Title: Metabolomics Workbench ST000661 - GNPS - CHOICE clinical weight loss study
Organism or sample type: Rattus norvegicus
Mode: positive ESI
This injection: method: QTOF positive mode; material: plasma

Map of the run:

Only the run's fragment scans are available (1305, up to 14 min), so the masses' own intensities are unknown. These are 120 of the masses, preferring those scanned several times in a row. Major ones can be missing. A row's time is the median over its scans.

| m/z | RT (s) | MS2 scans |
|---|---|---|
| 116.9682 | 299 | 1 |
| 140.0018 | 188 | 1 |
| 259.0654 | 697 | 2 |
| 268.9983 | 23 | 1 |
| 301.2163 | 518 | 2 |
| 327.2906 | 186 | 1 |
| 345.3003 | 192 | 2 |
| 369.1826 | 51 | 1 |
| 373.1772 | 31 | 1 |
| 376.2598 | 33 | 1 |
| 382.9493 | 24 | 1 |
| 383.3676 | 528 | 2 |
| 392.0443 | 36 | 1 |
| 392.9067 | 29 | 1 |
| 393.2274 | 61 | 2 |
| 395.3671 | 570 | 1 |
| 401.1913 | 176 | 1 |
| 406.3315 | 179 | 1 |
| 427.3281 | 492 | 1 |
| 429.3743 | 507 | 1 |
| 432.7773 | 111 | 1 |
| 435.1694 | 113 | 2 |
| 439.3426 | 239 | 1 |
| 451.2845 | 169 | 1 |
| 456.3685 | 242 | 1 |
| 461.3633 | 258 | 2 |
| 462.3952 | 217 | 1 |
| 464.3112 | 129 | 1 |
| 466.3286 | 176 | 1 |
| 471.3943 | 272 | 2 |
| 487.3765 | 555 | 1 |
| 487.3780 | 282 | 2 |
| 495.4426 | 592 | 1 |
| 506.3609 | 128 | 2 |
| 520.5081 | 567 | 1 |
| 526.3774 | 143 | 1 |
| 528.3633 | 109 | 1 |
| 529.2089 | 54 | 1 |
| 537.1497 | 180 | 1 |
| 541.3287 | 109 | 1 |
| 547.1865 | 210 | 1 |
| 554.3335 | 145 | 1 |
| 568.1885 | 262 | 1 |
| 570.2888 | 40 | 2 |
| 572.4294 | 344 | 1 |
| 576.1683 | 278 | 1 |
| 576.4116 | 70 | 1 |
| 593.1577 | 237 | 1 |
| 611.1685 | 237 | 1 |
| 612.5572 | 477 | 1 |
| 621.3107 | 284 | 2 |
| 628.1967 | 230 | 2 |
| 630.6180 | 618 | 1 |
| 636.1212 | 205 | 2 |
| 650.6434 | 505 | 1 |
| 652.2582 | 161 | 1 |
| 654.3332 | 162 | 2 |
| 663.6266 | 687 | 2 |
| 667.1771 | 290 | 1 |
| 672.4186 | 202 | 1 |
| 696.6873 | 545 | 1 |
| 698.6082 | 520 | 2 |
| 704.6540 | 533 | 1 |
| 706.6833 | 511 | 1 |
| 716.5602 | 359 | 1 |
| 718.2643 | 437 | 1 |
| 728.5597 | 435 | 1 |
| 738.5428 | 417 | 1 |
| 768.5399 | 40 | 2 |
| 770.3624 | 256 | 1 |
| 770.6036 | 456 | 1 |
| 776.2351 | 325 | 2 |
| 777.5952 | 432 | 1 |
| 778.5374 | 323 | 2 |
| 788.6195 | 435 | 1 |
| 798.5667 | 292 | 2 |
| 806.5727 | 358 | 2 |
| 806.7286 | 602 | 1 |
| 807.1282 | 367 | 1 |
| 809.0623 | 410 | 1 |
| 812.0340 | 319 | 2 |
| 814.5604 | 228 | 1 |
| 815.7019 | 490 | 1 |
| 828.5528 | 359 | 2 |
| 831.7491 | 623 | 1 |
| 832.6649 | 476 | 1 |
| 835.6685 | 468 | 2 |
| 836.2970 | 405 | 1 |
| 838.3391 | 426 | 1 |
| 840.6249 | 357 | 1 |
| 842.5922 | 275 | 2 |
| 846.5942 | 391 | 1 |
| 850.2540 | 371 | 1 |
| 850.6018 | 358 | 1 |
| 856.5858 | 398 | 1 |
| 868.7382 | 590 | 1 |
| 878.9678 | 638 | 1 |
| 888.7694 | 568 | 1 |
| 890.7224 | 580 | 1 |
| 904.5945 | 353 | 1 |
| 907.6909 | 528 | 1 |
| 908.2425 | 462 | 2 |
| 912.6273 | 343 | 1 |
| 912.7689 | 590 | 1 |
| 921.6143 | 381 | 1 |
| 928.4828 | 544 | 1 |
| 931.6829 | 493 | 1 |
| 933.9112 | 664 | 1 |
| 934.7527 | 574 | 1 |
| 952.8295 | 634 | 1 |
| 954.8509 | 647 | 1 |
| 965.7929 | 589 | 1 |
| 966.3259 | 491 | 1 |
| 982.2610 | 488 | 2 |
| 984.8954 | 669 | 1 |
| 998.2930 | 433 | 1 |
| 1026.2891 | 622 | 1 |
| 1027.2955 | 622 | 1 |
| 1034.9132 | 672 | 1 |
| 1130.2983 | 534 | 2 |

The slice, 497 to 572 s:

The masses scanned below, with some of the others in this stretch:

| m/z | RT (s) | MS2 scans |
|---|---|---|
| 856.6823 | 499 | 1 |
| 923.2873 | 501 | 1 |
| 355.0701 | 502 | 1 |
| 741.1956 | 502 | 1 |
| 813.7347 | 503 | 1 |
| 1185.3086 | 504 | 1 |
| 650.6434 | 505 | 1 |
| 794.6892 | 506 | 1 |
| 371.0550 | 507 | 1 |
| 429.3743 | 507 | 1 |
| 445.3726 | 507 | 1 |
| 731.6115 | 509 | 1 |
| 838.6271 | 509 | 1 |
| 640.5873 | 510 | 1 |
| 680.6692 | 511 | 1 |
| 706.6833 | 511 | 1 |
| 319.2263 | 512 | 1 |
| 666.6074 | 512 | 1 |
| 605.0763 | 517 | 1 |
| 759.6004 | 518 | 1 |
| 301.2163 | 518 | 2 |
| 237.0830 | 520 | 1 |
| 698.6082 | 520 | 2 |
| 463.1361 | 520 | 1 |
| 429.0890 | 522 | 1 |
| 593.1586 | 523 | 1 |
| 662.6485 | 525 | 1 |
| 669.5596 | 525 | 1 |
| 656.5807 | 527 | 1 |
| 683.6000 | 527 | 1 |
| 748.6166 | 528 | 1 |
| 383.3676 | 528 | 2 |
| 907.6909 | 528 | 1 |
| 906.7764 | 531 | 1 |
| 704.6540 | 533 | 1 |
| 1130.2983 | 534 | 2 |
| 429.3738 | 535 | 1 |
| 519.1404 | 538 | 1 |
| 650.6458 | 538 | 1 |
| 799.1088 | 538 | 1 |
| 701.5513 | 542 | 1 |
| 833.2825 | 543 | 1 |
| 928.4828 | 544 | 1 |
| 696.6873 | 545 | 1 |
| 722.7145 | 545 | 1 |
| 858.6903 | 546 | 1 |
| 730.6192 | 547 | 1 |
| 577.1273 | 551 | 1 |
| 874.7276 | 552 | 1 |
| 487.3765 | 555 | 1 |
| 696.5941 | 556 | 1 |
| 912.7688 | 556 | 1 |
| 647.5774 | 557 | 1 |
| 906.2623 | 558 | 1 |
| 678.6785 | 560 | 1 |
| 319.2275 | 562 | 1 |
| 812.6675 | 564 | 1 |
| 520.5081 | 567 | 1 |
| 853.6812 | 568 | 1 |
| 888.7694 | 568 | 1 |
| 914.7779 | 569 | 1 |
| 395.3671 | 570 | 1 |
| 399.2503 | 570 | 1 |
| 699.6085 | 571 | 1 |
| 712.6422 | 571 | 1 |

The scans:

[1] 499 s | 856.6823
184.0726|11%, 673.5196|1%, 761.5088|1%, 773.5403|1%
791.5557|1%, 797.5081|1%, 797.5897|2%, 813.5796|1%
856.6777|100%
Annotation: Tentative composition C49H95NO8P+. Estimated probability 0.84.
Assigned peaks:
  856.6777 = C49H95NO8P+ (precursor)
  673.5196 = C38H74O7P+
  184.0726 = C5H15NO4P+

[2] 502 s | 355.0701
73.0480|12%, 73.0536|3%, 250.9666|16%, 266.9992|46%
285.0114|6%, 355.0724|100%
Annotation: Reads as siloxane background ion. Estimated probability 0.95.

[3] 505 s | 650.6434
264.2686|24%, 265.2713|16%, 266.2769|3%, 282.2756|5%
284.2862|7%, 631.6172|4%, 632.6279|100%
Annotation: Composition C42H84NO3+; not identified further. This scan alone may not settle the call.

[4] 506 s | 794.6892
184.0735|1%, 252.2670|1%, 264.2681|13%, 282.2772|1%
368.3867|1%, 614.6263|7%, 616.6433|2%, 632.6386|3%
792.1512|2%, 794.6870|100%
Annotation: C48H92NO7+; most likely C48H93NO8 as [M+H-H2O]+. No structure assigned. Estimated probability 0.99. Likely class: Sphingolipids.
Assigned peaks:
  794.6870 = C48H92NO7+ (precursor)
  632.6386 = C42H82NO2+
  616.6433 = C42H82NO+
  614.6263 = C42H80NO+
  368.3867 = C24H50NO+
  264.2681 = C18H34N+

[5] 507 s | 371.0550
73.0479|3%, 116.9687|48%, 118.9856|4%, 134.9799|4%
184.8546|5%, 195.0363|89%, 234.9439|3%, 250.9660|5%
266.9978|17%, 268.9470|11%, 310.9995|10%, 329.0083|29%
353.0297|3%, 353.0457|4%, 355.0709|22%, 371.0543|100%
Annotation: Reads as metal adduct ion. Estimated probability 0.78.

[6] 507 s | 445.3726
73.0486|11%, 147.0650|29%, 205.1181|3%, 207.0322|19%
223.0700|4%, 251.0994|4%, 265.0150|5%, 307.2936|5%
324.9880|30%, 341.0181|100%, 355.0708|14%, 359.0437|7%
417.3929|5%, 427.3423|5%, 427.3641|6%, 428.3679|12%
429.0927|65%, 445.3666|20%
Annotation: Reads as siloxane background ion. Estimated probability 0.95.

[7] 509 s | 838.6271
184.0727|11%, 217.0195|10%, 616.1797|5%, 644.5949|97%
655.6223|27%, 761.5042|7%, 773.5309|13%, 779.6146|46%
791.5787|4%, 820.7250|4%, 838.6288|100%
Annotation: A weak lead: PC 38:1, C46H90NO8P, [M+Na]+. Another ion of the same compound would help confirm this. Estimated probability 0.56.
Assigned peaks:
  838.6288 = C46H90NNaO8P+ (precursor)
  655.6223 = C41H83O5+

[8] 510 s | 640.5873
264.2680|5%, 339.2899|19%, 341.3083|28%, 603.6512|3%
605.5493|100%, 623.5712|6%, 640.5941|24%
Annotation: Composition C39H78NO5+; not identified further. Estimated probability 1.00. Likely class: Glycerolipids.
Assigned peaks:
  640.5941 = C39H78NO5+ (precursor)
  605.5493 = C39H73O4+ loss of H2O + NH3
  341.3083 = C24H39N+•
  339.2899 = C21H39O3+
  264.2680 = C18H34N+

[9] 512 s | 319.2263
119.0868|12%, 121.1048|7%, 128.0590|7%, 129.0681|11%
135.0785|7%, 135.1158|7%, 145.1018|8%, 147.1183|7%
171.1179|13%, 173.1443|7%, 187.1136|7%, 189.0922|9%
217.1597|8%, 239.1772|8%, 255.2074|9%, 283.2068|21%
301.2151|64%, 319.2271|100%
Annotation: Composition C20H31O3+; not identified further. Estimated probability 1.00.
Assigned peaks:
  319.2271 = C20H31O3+ (precursor)
  301.2151 = C20H29O2+ loss of H2O
  283.2068 = C20H27O+ loss of 2 H2O
  217.1597 = C15H21O+
  189.0922 = C12H13O2+
  171.1179 = C13H15+
  145.1018 = C11H13+

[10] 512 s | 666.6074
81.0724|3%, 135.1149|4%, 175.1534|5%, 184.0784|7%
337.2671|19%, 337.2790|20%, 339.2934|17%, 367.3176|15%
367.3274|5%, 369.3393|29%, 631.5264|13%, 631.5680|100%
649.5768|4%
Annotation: C41H80NO5+; most likely C41H76O5 as [M+NH4]+. No structure assigned. Estimated probability 0.97. Likely class: Glycerolipids.
Assigned peaks:
  649.5768 = C41H77O5+ loss of NH3
  631.5680 = C41H75O4+ loss of H2O + NH3
  339.2934 = C24H37N+•
  337.2790 = C24H35N+•

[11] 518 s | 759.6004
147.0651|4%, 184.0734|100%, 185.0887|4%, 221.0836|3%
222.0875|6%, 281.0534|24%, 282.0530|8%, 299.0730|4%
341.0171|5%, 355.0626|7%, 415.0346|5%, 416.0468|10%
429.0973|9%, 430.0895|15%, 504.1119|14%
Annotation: Tentative composition C42H84N2O7P+. This scan alone may not settle the call. Estimated probability 0.80.
Assigned peaks:
  184.0734 = C5H15NO4P+

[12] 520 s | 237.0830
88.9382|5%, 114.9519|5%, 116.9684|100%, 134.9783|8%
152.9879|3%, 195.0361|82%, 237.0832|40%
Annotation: Reads as inorganic or metal-containing ion. Estimated probability 0.93.

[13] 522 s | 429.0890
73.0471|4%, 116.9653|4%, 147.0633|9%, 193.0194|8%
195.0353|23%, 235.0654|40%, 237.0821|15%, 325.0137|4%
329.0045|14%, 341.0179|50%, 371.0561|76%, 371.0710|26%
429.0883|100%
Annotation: Reads as siloxane background ion. This scan alone may not settle the call. Estimated probability 0.93.

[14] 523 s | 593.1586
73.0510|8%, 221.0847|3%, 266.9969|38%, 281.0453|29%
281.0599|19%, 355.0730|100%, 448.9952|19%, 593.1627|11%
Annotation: Reads as siloxane background ion. Estimated probability 0.95.

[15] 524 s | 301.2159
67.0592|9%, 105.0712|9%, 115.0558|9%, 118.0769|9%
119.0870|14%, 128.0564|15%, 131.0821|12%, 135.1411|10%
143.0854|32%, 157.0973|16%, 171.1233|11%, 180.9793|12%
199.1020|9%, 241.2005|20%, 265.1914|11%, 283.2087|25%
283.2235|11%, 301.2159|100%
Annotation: C20H29O2+; most likely C20H28O2 as [M+H]+. No structure assigned.

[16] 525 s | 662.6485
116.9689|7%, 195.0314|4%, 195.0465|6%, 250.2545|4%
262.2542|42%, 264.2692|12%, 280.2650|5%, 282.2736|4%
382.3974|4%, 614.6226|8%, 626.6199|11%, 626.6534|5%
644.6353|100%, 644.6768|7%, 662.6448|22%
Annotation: C43H84NO3+; most likely C43H83NO3 as [M+H]+. No structure assigned. Estimated probability 0.96.
Assigned peaks:
  662.6448 = C43H84NO3+ (precursor)
  644.6353 = C43H82NO2+ loss of H2O
  626.6199 = C43H80NO+ loss of 2 H2O
  614.6226 = C42H80NO+ loss of CH4O2
  280.2650 = C18H34NO+
  264.2692 = C18H34N+
  262.2542 = C18H32N+
  250.2545 = C17H32N+

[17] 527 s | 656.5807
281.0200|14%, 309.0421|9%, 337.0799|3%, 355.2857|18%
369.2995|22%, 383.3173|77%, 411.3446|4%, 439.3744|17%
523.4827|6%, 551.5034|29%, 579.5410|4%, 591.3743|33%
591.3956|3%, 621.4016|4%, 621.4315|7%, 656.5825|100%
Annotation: C39H78NO6+; most likely C39H74O6 as [M+NH4]+. No structure assigned. Estimated probability 0.91. Likely class: Glycerolipids.
Assigned peaks:
  656.5825 = C39H78NO6+ (precursor)
  551.5034 = C35H67O4+
  411.3446 = C25H47O4+
  383.3173 = C23H43O4+
  369.2995 = C22H41O4+
  355.2857 = C21H39O4+

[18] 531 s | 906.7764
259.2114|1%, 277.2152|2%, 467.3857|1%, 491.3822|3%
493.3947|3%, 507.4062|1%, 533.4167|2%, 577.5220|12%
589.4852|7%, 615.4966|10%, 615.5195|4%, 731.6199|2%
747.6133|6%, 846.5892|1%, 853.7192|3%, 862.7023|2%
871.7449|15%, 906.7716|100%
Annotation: Tentative composition C55H104NO8+.
Assigned peaks:
  906.7716 = C55H104NO8+ (precursor)
  871.7449 = C55H99O7+ loss of H2O + NH3
  747.6133 = C46H83O7+
  731.6199 = C46H83O6+
  615.5195 = C36H71O7+
  589.4852 = C37H65O5+
  577.5220 = C37H69O4+
  507.4062 = C31H55O5+
  277.2152 = C18H29O2+

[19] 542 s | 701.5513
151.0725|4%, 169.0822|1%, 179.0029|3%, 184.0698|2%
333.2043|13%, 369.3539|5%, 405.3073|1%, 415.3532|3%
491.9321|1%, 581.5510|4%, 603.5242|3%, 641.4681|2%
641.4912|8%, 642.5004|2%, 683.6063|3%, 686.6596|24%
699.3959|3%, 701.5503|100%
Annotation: Tentative composition C45H74NaO4+. Another ion of the same compound would help confirm this.

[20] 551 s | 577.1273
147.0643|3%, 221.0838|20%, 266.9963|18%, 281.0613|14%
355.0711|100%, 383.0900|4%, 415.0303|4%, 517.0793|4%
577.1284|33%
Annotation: Reads as siloxane background ion. Estimated probability 0.95.

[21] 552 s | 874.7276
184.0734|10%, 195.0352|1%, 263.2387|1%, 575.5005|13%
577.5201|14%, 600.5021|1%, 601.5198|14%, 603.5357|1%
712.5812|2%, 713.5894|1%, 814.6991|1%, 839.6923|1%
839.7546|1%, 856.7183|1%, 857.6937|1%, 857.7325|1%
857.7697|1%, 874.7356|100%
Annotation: [M+H]+ of PC 42:0, C50H100NO8P (rule-based lipid annotation).
Assigned peaks:
  874.7356 = C50H101NO8P+ (precursor)
  856.7183 = C50H99NO7P+ loss of H2O
  839.6923 = C50H96O7P+ loss of H2O + NH3
  712.5812 = C38H83NO8P+
  577.5201 = C37H69O4+
  263.2387 = C18H31O+
  184.0734 = C5H15NO4P+

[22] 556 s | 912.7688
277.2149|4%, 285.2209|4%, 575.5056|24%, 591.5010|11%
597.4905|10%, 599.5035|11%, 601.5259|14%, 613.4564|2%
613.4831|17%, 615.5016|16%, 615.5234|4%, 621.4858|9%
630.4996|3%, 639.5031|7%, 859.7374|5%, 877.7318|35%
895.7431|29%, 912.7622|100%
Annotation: Composition C57H102NO7+; not identified further. Estimated probability 0.98. Likely class: Glycerolipids.
Assigned peaks:
  912.7622 = C57H102NO7+ (precursor)
  895.7431 = C57H99O7+ loss of NH3
  877.7318 = C57H97O6+ loss of H2O + NH3
  859.7374 = C54H99O7+ loss of C3H3N
  639.5031 = C41H67O5+
  615.5016 = C39H67O5+
  613.4831 = C39H65O5+
  599.5035 = C39H67O4+
  597.4905 = C39H65O4+
  591.5010 = C37H67O5+
  575.5056 = C37H67O4+
  285.2209 = C20H29O+
  277.2149 = C18H29O2+

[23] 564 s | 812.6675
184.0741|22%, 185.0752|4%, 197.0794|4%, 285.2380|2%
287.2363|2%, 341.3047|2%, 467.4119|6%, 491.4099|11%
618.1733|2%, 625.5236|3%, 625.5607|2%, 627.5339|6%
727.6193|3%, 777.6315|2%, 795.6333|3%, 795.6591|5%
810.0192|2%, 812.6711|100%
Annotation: Probably SM 41:4;O2, C46H87N2O6P, as [M+NH4]+. Estimated probability 0.76.
Assigned peaks:
  812.6711 = C46H91N3O6P+ (precursor)
  795.6591 = C46H90N3O5P+•
  795.6333 = C46H88N2O6P+ loss of NH3
  777.6315 = C46H86N2O5P+ loss of H2O + NH3
  341.3047 = C21H41O3+
  287.2363 = C20H31O+
  197.0794 = C8H11N3O3+•
  184.0741 = C5H15NO4P+

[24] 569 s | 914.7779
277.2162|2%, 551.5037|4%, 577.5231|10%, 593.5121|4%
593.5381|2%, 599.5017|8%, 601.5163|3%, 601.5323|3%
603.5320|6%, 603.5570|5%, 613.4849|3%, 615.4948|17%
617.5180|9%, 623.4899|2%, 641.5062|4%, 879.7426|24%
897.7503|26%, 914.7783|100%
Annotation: Composition C57H104NO7+; not identified further. Estimated probability 0.99. Likely class: Glycerolipids.
Assigned peaks:
  914.7783 = C57H104NO7+ (precursor)
  897.7503 = C57H101O7+ loss of NH3
  879.7426 = C57H99O6+ loss of H2O + NH3
  641.5062 = C40H67NO5+•
  623.4899 = C37H67O7+
  617.5180 = C39H69O5+
  615.4948 = C39H67O5+
  613.4849 = C39H65O5+
  603.5570 = C36H75O6+
  603.5320 = C39H71O4+
  601.5163 = C39H69O4+
  599.5017 = C39H67O4+
  593.5121 = C37H69O5+
  551.5037 = C35H67O4+
  277.2162 = C18H29O2+

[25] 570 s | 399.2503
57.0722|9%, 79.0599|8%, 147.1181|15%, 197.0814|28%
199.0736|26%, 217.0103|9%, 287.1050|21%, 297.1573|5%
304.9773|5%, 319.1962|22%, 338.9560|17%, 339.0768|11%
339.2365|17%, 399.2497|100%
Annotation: [M+H]+ of C18H39O7P; probably Tri(butoxyethyl)phosphate, CCCCOCCOP(=O)(OCCOCCCC)OCCOCCCC or a near isomer.

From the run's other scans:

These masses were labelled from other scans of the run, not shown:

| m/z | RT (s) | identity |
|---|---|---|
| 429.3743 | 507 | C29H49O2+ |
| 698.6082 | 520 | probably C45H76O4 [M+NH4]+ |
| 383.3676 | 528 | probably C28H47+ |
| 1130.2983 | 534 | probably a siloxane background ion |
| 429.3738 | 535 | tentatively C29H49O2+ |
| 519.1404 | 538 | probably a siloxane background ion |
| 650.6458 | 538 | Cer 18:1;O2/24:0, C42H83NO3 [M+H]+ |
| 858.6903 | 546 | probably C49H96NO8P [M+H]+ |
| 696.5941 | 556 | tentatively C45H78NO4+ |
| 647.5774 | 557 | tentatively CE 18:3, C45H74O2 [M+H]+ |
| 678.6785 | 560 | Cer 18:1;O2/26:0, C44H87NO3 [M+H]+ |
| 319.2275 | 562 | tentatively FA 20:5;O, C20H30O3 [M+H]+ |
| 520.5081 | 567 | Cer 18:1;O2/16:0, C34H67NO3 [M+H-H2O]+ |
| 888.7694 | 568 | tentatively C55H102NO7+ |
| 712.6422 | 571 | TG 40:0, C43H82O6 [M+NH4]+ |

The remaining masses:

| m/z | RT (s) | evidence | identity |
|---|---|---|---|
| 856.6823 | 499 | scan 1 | tentatively C49H95NO8P+ |
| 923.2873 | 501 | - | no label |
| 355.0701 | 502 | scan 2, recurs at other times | probably a siloxane background ion (perhaps background, or a peak's tail) |
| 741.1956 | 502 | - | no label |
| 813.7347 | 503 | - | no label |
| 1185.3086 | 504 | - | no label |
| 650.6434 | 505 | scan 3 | probably C42H84NO3+ |
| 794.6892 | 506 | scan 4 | probably C48H93NO8 [M+H-H2O]+ |
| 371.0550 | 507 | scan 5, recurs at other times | probably a metal adduct ion (perhaps background, or a peak's tail) |
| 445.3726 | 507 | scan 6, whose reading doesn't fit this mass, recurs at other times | no label (perhaps background, or a peak's tail) |
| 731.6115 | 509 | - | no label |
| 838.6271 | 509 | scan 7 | tentatively PC 38:1, C46H90NO8P [M+Na]+ |
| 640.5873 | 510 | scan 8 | C39H78NO5+ |
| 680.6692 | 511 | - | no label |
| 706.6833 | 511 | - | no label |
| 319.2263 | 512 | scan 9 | C20H31O3+ |
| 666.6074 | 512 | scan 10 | probably C41H76O5 [M+NH4]+ |
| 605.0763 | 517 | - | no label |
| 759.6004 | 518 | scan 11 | tentatively C42H84N2O7P+ |
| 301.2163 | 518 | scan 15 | probably C20H28O2 [M+H]+ |
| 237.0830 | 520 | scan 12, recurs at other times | probably an inorganic or metal-containing ion (perhaps background, or a peak's tail) |
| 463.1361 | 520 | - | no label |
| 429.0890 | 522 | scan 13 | probably a siloxane background ion |
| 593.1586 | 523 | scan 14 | probably a siloxane background ion |
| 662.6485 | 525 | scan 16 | probably C43H83NO3 [M+H]+ |
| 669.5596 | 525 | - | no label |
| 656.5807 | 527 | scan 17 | probably C39H74O6 [M+NH4]+ |
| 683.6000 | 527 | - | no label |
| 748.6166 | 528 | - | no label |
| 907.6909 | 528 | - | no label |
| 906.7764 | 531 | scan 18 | tentatively C55H104NO8+ |
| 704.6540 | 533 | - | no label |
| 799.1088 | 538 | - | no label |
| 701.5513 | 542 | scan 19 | tentatively C45H74NaO4+ |
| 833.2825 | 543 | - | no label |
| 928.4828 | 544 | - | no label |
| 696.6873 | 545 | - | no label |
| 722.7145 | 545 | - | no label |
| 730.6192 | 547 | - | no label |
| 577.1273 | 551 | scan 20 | probably a siloxane background ion |
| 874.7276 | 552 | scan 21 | PC 42:0, C50H100NO8P [M+H]+ |
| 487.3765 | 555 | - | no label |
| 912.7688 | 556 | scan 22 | C57H102NO7+ |
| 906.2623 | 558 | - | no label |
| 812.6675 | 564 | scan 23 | likely SM 41:4;O2, C46H87N2O6P [M+NH4]+ |
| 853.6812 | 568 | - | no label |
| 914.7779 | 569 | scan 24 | C57H104NO7+ |
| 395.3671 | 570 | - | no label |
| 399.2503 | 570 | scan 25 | likely Tri(butoxyethyl)phosphate or an isomer, C18H39O7P [M+H]+, usually a lab contaminant |
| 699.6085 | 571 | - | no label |